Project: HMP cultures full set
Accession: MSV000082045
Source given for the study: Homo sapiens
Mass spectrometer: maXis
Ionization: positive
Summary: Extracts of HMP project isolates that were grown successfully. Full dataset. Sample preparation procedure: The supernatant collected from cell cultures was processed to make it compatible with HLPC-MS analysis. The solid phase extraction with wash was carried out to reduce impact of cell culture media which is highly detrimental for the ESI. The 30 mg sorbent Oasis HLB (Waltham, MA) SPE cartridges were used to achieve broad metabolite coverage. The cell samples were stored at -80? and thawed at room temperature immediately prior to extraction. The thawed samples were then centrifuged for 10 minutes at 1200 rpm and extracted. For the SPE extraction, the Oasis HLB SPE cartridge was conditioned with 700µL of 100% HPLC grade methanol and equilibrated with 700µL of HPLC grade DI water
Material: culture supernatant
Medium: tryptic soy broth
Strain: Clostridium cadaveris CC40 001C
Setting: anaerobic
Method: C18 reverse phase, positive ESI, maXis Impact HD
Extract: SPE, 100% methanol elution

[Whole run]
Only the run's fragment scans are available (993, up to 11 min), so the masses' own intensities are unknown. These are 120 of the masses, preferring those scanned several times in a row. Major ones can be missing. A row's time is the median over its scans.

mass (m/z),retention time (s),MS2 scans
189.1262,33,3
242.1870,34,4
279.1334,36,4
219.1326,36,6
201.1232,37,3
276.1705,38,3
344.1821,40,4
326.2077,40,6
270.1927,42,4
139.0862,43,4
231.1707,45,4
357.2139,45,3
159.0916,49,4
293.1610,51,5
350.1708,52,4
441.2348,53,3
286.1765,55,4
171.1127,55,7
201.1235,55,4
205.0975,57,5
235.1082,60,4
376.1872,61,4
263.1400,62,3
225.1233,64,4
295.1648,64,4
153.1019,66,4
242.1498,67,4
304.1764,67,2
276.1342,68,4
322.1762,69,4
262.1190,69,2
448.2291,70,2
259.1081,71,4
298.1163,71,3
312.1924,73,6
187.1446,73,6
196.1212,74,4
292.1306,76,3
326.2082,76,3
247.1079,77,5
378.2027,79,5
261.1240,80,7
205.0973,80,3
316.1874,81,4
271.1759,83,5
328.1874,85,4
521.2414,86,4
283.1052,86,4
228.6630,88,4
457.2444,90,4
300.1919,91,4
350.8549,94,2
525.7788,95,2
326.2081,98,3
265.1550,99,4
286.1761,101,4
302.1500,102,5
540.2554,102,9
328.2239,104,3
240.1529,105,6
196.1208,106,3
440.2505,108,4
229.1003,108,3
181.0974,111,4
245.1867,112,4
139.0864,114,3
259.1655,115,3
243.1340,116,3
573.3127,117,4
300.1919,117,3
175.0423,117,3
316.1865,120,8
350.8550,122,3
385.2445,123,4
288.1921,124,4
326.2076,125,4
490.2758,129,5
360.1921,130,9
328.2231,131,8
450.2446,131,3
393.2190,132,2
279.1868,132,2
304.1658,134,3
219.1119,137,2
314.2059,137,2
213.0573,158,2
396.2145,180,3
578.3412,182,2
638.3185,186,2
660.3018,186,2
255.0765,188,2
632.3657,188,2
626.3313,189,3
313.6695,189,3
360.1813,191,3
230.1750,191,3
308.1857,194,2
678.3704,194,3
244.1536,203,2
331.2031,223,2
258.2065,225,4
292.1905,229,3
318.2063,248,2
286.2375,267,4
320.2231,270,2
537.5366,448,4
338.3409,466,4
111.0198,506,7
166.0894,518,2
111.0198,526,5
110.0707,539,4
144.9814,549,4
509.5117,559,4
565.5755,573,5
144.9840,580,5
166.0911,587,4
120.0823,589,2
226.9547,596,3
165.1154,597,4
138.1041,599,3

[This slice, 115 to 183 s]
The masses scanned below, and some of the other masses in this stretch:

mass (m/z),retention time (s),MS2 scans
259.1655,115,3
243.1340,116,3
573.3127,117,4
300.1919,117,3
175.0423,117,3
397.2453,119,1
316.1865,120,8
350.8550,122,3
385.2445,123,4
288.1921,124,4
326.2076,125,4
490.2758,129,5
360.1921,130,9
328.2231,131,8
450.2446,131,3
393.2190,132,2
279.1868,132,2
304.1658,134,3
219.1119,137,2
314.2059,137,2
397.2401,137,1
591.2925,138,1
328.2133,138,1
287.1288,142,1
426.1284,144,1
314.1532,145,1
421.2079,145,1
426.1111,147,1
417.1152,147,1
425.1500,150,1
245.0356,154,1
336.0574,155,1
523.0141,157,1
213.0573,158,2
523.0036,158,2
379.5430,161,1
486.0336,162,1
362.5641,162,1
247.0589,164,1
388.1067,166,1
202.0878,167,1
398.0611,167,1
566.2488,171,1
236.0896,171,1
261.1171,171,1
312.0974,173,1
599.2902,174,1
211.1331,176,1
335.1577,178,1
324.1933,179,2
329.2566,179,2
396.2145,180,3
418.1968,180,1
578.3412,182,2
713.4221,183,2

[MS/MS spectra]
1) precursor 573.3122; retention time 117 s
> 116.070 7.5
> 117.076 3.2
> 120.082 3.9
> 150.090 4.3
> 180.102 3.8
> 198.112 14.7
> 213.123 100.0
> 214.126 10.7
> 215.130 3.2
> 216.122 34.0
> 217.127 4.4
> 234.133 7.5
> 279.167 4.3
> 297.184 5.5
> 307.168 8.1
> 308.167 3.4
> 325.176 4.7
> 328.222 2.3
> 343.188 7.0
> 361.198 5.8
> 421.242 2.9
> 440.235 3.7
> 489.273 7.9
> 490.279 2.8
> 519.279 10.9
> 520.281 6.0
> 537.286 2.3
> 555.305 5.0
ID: Likely formula C26H44N4O10 ([M+H]+, ion C26H45N4O10+).
Peaks: 555.305 C26H43N4O9+ (H2O lost); 520.281 C23H42N3O10+ (C3H3N lost); 519.279 C26H39N4O7+ (3 H2O lost); 489.273 C25H37N4O6+; 343.188 C16H27N2O6+; 325.176 C16H25N2O5+; 307.168 C21H23O2+; 297.184 C20H25O2+; 279.167 C10H23N4O5+; 234.133 C10H20NO5+; 216.122 C10H18NO4+; 213.123 C10H17N2O3+; 198.112 C10H16NO3+; 116.070 C5H10NO2+

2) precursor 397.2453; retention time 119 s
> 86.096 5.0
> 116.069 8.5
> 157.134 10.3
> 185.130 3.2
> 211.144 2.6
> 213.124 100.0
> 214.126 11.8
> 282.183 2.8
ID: Likely formula C19H32N4O5 ([M+H]+, ion C19H33N4O5+). Likely class: Polypeptides.
Peaks: 213.124 C10H17N2O3+; 157.134 C8H17N2O+; 116.069 C5H10NO2+; 86.096 C5H12N+
Possible structures for C19H32N4O5 [M+H]+ (probability): CCC(C)C(N)C(=O)NC(C)C(=O)N1CCCC1C(=O)N1CCCC1C(=O)O (in silico), p=0.06; CC(C)CC(N)C(=O)NC(C)C(=O)N1CCCC1C(=O)N1CCCC1C(=O)O (in silico), p=0.06; other, p=0.88

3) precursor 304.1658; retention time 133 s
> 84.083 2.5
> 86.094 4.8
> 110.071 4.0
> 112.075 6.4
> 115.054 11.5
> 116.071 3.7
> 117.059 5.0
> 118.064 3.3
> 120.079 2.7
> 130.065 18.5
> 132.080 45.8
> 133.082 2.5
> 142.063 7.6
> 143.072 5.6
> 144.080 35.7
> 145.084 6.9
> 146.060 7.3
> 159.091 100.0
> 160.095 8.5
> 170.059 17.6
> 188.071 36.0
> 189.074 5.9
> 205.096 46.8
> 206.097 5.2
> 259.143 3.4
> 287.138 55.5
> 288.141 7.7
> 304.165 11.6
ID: [M+H]+ of C16H21N3O3; a weak lead is tryptophylvaline, CC(C)C(NC(=O)C(N)Cc1c[nH]c2ccccc12)C(=O)O or something close to it. Likely class: Carboxylic acids and derivatives.
Peaks: 304.165 C16H22N3O3+ precursor; 287.138 C16H19N2O3+ (NH3 lost); 205.096 C11H13N2O2+ (C5H9NO lost); 188.071 C11H10NO2+; 170.059 C11H8NO+; 159.091 C10H11N2+; 146.060 C9H8NO+; 144.080 C10H10N+; 132.080 C9H10N+; 130.065 C9H8N+; 115.054 C9H7+; 112.075 C6H10NO+; 110.071 C5H8N3+

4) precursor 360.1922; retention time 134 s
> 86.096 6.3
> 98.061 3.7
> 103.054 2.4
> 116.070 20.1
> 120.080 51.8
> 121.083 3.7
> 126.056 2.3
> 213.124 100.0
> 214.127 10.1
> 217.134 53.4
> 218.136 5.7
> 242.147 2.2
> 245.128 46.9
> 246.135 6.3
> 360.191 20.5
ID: Likely Phe-Pro-Pro, NC(Cc1ccccc1)C(=O)N1CCCC1C(=O)N1CCCC1C(=O)O or a close isomer (C19H25N3O4, [M+H]+).
Peaks: 360.191 C19H26N3O4+ precursor; 245.128 C14H17N2O2+; 217.134 C13H17N2O+; 213.124 C10H17N2O3+; 120.080 C8H10N+; 116.070 C5H10NO2+; 86.096 C5H12N+

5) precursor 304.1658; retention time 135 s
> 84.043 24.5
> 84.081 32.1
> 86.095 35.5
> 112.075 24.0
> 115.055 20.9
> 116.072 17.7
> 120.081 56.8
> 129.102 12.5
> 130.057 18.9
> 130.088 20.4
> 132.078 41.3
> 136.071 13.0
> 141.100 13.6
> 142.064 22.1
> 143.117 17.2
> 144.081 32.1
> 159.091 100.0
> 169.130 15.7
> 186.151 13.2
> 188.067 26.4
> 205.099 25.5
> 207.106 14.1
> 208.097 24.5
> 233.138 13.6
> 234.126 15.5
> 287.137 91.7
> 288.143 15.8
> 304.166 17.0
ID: Likely formula C16H21N3O3 ([M+H]+, ion C16H22N3O3+).
Peaks: 304.166 C16H22N3O3+ precursor; 287.137 C16H19N2O3+ (NH3 lost); 208.097 C11H14NO3+ (C5H8N2 lost); 205.099 C11H13N2O2+ (C5H9NO lost); 159.091 C10H11N2+; 144.081 C10H10N+; 143.117 C7H15N2O+; 142.064 C10H8N+; 136.071 C3H10N3O3+; 129.102 C6H13N2O+; 120.081 C8H10N+; 115.055 C9H7+; 112.075 C6H10NO+; 86.095 C5H12N+; 84.081 C5H10N+
Possible structures for C16H21N3O3 [M+H]+ (probability): tryptophylvaline, CC(C)C(NC(=O)C(N)Cc1c[nH]c2ccccc12)C(=O)O, p=0.16; Val-trp, CC(C)C(N)C(=O)NC(Cc1c[nH]c2ccccc12)C(=O)O, p=0.06; 2-(2-aminopentanoylamino)-3-(1H-indol-3-yl)propanoic acid, CCCC(N)C(=O)NC(Cc1c[nH]c2ccccc12)C(=O)O, p=0.05; CCCC(NC(=O)C(N)Cc1c[nH]c2ccccc12)C(=O)O (in silico), p=0.04; COC(=O)C(C)(C)NC(=O)C(N)Cc1c[nH]c2ccccc12 (in silico), p=0.03; other, p=0.66

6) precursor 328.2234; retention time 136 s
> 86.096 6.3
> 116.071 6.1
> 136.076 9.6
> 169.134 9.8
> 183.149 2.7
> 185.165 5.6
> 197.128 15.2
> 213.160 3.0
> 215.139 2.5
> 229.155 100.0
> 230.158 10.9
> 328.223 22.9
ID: Likely formula C16H29N3O4 ([M+H]+, ion C16H30N3O4+).
Peaks: 328.223 C16H30N3O4+ precursor; 229.155 C11H21N2O3+ (C5H9NO lost); 197.128 C10H17N2O2+; 185.165 C10H21N2O+; 169.134 C9H17N2O+; 136.076 C8H10NO+; 116.071 C5H10NO2+; 86.096 C5H12N+
Possible structures for C16H29N3O4 [M+H]+ (probability): Diprotin B, CC(C)CC(NC(=O)C1CCCN1C(=O)C(N)C(C)C)C(=O)O, p=0.50; CCC(C)C(NC(=O)C1CCCN1C(=O)C(N)C(C)C)C(=O)O, p=0.31; other, p=0.19

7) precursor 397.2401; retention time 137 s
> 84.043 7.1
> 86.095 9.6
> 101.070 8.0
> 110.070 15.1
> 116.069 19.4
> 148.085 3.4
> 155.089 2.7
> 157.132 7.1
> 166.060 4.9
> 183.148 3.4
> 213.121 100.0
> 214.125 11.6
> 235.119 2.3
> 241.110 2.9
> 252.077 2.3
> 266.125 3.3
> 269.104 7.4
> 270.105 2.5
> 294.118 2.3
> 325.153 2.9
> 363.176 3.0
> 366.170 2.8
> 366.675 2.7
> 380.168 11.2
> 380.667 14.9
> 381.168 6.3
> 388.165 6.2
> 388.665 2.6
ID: Small ions: 101.070 C4H9N2O+, 86.095 C5H12N+.

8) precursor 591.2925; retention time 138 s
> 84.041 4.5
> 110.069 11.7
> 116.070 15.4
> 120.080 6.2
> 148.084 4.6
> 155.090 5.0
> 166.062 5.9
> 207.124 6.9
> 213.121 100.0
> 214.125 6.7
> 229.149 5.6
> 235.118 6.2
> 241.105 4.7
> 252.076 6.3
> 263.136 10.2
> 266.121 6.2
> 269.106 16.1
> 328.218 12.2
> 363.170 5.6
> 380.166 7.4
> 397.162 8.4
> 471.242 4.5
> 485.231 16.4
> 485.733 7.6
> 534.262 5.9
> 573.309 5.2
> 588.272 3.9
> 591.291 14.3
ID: Small ions: 120.080 C8H10N+, 116.070 C5H10NO2+.

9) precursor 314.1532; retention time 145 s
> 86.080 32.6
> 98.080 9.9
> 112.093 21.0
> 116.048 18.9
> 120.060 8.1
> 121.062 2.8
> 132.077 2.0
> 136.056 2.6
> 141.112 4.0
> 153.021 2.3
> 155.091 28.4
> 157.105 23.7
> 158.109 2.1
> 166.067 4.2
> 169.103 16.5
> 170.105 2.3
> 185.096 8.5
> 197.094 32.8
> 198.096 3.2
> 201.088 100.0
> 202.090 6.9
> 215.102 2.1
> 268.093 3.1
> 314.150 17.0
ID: Tentative composition C14H24N3O3S+. Another ion of the same compound would help confirm this.
Peaks: 314.150 C14H24N3O3S+ precursor; 197.094 C6H17N2O3S+; 185.096 C13H13O+; 157.105 C9H17S+; 116.048 C8H6N+

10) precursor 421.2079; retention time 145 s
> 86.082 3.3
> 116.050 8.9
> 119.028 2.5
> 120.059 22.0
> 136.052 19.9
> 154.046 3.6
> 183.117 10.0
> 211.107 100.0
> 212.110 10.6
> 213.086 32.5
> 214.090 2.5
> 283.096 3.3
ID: Tentative composition C20H29N4O6+. This scan alone may not settle the call.
Peaks: 213.086 C9H13N2O4+; 211.107 C10H15N2O3+; 183.117 C14H15+; 116.050 C8H6N+

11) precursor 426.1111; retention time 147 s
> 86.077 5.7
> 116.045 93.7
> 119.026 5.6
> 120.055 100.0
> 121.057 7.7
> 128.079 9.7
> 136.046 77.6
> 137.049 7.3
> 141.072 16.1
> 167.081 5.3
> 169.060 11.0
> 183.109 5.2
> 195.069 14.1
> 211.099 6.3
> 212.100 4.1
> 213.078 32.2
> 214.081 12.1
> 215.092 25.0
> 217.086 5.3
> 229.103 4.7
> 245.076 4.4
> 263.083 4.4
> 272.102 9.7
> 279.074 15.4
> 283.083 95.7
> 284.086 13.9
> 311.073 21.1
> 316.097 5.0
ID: Ranked ion formulas (unconfirmed): C21H20N3O5S+ 0.21.

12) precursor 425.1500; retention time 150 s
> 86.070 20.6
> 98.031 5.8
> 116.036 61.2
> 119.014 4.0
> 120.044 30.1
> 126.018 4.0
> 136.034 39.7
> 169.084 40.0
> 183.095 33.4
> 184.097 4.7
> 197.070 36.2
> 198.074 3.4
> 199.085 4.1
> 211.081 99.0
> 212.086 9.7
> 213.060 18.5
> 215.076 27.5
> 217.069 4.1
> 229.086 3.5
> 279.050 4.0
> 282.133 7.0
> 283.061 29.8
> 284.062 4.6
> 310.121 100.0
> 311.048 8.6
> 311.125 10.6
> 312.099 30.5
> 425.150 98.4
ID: Ranked ion formulas (unconfirmed): C18H25N4O6S+ 0.30.

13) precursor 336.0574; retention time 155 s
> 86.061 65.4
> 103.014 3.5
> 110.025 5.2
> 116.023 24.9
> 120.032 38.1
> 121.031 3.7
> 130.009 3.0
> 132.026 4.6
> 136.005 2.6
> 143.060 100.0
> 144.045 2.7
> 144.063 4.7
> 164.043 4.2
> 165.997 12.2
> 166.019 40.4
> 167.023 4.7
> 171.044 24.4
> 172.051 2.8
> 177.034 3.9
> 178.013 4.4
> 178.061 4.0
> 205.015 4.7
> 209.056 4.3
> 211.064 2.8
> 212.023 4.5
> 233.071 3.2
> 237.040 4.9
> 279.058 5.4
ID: Small ions: 86.061 C4H8NO+. Ranked ion formulas (unconfirmed): C8H16N3NaO8P+ 0.10.

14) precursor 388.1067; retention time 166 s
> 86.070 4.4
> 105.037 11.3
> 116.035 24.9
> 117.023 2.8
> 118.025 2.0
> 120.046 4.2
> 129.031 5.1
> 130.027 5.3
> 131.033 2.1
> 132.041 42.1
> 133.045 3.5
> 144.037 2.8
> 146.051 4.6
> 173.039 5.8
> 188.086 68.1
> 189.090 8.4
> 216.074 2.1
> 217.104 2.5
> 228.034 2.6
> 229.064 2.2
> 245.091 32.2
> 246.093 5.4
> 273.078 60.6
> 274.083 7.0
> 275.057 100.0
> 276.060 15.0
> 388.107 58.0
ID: Unassigned.

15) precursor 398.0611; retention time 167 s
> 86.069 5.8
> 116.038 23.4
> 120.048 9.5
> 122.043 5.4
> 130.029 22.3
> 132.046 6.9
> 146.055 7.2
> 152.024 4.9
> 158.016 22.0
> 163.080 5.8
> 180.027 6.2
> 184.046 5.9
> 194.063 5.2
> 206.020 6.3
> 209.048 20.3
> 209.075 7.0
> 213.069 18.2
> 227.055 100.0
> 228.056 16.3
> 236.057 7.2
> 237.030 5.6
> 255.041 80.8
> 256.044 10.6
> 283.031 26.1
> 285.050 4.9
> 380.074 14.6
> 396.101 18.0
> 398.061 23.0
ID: Ranked ion formulas (unconfirmed): C16H14F2N3O5S+ 0.30.

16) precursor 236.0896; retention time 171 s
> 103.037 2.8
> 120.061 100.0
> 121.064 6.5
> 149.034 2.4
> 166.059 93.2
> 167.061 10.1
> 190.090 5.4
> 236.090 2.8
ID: C10H13F3NO2+ fits the precursor's mass; [M+H]+ of C10H12F3NO2. Structure not assigned.
Peaks: 236.090 C10H13F3NO2+ precursor; 120.061 C5H8F2N+

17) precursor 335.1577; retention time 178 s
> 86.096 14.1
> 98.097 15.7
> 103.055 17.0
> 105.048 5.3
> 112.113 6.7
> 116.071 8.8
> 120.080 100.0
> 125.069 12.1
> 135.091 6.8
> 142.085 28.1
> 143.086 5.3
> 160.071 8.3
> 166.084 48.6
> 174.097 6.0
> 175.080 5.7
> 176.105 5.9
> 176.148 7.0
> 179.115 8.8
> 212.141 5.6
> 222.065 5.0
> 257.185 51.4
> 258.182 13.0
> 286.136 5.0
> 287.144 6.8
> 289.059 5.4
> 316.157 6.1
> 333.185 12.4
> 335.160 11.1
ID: Small ions: 116.071 C5H10NO2+, 112.113 C7H14N+, 98.097 C6H12N+, 86.096 C5H12N+.

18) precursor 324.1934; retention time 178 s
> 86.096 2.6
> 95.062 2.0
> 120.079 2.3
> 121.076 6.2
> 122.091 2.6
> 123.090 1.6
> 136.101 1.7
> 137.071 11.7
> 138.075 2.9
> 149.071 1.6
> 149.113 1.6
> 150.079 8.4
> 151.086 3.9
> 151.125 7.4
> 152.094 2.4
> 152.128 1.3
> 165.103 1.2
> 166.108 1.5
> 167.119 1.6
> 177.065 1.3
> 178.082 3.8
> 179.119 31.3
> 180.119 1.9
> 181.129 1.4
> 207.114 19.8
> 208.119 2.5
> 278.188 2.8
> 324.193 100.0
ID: Likely formula C16H25N3O4 ([M+H]+, ion C16H26N3O4+).
Peaks: 324.193 C16H26N3O4+ precursor; 207.114 C11H15N2O2+; 179.119 C10H15N2O+; 178.082 C5H12N3O4+; 177.065 C9H9N2O2+; 167.119 C9H15N2O+; 166.108 C6H16NO4+; 151.086 C8H11N2O+; 149.071 C8H9N2O+; 137.071 C7H9N2O+; 123.090 C7H11N2+; 122.091 C3H12N3O2+; 121.076 C7H9N2+; 86.096 C5H12N+

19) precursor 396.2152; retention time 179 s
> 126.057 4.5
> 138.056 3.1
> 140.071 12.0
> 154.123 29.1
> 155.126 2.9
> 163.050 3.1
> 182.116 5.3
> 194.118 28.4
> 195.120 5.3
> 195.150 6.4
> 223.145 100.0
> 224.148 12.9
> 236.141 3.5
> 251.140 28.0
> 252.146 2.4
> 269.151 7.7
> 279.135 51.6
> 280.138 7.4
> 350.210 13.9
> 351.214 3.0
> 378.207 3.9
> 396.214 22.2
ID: Likely formula C19H29N3O6 ([M+H]+, ion C19H30N3O6+).
Peaks: 396.214 C19H30N3O6+ precursor; 350.210 C18H28N3O4+ (CH2O2 lost); 279.135 C14H19N2O4+; 223.145 C12H19N2O2+; 195.150 C11H19N2O+; 194.118 C11H16NO2+; 182.116 C10H16NO2+; 154.123 C9H16NO+; 140.071 C7H10NO2+

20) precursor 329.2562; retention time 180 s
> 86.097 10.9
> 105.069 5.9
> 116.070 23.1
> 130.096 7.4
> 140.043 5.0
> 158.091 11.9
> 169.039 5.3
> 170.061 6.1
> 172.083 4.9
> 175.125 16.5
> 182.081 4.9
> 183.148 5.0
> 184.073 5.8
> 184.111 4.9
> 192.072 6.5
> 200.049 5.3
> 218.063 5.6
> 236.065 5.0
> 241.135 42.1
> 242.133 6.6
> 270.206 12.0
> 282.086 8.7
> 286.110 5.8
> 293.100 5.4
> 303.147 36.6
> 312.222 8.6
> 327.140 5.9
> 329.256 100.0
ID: Tentative composition C16H33N4O3+. This scan alone may not settle the call.

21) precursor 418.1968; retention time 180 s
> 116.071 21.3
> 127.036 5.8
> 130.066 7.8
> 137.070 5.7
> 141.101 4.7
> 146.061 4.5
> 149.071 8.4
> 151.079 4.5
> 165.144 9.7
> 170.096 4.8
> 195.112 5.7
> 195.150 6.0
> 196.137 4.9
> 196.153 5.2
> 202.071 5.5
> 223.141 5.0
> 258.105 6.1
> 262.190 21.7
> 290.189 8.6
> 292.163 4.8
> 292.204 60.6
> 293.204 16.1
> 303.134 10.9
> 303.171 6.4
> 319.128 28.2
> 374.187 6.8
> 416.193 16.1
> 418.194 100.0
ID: Appears at about the same time as scan 19, and together they fit one molecule, C19H29N3O6, as [M+H]+ there and [M+Na]+ here. That would make the ion C19H29N3NaO6+.
Peaks: 418.194 C19H29N3NaO6+ precursor; 303.171 C17H23N2O3+; 303.134 C16H19N2O4+; 258.105 C8H17N3NaO5+; 223.141 C10H20N2NaO2+; 202.071 C8H12NO5+; 195.150 C11H19N2O+; 170.096 C12H12N+; 149.071 C8H9N2O+; 146.061 C9H8NO+; 137.070 C7H9N2O+; 116.071 C5H10NO2+

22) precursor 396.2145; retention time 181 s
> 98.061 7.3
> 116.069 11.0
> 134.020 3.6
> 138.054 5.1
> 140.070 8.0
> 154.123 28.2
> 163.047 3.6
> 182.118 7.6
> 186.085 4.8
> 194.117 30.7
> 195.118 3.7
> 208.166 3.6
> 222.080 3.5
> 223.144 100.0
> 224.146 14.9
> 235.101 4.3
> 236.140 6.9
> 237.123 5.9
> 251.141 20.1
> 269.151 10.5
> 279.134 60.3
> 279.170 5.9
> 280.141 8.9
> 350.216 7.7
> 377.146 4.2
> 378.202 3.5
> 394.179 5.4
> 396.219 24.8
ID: Likely formula C19H29N3O6 ([M+H]+, ion C19H30N3O6+). Likely class: Carboxylic acids and derivatives.
Peaks: 279.170 C15H23N2O3+; 279.134 C14H19N2O4+; 251.141 C18H19O+; 237.123 C12H17N2O3+; 223.144 C12H19N2O2+; 194.117 C11H16NO2+; 182.118 C10H16NO2+; 154.123 C9H16NO+; 140.070 C7H10NO2+; 138.054 C7H8NO2+; 116.069 C5H10NO2+; 98.061 C5H8NO+

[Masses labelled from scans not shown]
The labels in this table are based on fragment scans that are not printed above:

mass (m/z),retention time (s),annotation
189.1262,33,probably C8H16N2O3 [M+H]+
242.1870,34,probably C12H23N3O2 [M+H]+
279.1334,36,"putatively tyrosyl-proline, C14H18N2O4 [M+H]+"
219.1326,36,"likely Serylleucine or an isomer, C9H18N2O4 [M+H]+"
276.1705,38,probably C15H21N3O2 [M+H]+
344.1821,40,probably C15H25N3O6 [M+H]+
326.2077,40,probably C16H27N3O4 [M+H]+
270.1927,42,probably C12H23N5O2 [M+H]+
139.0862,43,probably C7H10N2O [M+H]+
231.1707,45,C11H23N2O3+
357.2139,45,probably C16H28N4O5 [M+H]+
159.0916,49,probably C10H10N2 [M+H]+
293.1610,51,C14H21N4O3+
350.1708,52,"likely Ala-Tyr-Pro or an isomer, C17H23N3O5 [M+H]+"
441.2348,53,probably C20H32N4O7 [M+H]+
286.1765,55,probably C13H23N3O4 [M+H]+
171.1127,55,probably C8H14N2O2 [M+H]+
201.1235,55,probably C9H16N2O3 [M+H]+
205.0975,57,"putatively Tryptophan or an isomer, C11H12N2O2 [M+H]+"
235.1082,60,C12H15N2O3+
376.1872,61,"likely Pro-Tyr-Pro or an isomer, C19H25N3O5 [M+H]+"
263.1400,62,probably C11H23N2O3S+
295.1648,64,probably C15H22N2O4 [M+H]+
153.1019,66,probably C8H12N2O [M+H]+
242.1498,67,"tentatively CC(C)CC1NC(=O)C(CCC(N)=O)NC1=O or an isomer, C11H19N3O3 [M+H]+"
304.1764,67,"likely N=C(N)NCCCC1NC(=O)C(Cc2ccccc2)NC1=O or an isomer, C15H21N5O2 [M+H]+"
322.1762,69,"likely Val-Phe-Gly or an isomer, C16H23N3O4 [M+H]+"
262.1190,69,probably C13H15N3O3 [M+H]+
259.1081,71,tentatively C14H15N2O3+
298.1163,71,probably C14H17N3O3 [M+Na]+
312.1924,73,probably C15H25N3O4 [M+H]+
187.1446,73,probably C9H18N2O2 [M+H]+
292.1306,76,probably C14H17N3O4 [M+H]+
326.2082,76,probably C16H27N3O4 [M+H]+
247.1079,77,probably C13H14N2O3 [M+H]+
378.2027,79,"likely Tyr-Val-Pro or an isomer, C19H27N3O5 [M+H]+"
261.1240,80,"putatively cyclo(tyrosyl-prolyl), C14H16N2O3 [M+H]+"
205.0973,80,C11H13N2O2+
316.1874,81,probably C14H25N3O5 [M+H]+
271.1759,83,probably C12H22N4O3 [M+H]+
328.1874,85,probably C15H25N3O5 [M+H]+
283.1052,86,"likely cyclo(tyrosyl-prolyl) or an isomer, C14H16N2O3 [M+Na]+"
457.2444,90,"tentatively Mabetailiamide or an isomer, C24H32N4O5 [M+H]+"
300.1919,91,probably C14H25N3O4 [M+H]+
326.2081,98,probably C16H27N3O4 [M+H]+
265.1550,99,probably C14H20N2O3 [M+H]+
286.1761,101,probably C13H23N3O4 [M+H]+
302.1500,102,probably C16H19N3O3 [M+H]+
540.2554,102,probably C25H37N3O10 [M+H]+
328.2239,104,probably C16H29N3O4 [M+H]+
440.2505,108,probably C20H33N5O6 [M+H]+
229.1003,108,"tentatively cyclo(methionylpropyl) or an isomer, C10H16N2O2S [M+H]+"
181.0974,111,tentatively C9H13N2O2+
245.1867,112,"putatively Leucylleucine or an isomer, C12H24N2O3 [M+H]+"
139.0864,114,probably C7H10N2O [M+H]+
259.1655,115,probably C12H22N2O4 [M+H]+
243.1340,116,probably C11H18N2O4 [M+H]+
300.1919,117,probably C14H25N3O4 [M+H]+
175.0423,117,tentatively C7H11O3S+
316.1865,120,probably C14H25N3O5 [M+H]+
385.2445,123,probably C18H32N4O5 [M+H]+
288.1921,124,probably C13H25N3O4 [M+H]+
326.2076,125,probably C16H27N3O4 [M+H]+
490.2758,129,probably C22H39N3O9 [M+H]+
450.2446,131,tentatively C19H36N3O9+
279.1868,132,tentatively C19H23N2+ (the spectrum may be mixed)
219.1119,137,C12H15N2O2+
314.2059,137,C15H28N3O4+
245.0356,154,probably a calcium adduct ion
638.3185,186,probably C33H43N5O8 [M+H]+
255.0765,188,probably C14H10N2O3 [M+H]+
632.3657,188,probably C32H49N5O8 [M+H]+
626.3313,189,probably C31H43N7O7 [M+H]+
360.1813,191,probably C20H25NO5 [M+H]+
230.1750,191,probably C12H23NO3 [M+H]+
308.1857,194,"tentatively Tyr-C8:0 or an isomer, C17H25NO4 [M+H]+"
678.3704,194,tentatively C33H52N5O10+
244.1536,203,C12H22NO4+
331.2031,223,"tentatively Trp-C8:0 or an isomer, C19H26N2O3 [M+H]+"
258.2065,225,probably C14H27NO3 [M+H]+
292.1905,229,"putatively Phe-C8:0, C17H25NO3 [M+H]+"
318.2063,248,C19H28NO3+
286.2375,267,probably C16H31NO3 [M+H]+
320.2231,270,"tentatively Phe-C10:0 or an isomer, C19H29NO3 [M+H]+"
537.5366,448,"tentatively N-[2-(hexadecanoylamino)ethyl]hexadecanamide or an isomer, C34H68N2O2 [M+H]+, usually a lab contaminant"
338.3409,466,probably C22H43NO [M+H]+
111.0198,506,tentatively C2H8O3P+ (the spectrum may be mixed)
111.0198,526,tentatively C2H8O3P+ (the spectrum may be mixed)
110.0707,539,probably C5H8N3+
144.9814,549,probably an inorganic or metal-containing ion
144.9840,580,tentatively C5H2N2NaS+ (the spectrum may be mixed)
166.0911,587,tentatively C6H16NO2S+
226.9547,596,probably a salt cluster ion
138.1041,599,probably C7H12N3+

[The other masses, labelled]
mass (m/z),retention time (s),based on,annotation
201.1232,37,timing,probably [M+H-H2O]+ of the molecule that gives 219.1326 (likely Serylleucine or an isomer)
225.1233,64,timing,probably [M+H-NH3]+ of the molecule that gives 242.1498 (tentatively CC(C)CC1NC(=O)C(CCC(N)=O)NC1=O or an isomer)
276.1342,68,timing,probably [M+H]+ of the molecule that gives 298.1163 (C14H17N3O3)
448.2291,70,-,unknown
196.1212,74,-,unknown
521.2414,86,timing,probably [2M+H]+ of the molecule that gives 283.1052 (likely cyclo(tyrosyl-prolyl) or an isomer)
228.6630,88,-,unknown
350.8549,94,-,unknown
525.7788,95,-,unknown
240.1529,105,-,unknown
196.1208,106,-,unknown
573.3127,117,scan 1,probably C26H44N4O10 [M+H]+
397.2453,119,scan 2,probably C19H32N4O5 [M+H]+
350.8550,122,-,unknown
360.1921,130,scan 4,"likely Phe-Pro-Pro or an isomer, C19H25N3O4 [M+H]+"
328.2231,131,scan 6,probably C16H29N3O4 [M+H]+
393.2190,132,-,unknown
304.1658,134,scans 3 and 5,"tentatively tryptophylvaline or an isomer, C16H21N3O3 [M+H]+"
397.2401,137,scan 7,unknown
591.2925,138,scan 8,unknown
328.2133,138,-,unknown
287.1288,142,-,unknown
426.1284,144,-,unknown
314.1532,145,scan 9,tentatively C14H24N3O3S+
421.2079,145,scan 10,tentatively C20H29N4O6+
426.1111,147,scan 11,unknown
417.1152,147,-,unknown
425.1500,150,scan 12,unknown
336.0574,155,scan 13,unknown
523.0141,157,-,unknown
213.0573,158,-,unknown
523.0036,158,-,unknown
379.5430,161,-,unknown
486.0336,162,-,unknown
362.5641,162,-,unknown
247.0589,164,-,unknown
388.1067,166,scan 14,unknown
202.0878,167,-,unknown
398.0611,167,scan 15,unknown
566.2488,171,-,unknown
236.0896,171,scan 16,probably C10H12F3NO2 [M+H]+
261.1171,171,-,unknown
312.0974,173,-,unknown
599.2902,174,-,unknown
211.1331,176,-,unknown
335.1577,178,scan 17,unknown
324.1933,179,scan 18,probably C16H25N3O4 [M+H]+
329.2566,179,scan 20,tentatively C16H33N4O3+
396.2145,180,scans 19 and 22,probably C19H29N3O6 [M+H]+
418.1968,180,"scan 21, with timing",probably [M+Na]+ of the molecule that gives 396.2145 (C19H29N3O6)
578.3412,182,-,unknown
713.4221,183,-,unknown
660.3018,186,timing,probably [M+Na]+ of the molecule that gives 638.3185 (C33H43N5O8)
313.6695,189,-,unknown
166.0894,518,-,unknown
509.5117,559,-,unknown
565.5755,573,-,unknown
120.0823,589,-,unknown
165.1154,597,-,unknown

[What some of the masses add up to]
- At 36 s, 2 masses probably come from one molecule, likely Serylleucine or an isomer (C9H18N2O4): 219.1326 [M+H]+ and 201.1232 [M+H-H2O]+.
- At 67 s, 2 masses probably come from one molecule, tentatively CC(C)CC1NC(=O)C(CCC(N)=O)NC1=O or an isomer (C11H19N3O3): 242.1498 [M+H]+ and 225.1233 [M+H-NH3]+.
- At 71 s, 2 masses probably come from one molecule, C14H17N3O3: 298.1163 [M+Na]+ and 276.1342 [M+H]+.
- At 86 s, 2 masses probably come from one molecule, likely cyclo(tyrosyl-prolyl) or an isomer (C14H16N2O3): 283.1052 [M+Na]+ and 521.2414 [2M+H]+.
- At 180 s, 2 masses probably come from one molecule, C19H29N3O6: 396.2145 [M+H]+ and 418.1968 [M+Na]+.
- At 186 s, 2 masses probably come from one molecule, C33H43N5O8: 638.3185 [M+H]+ and 660.3018 [M+Na]+.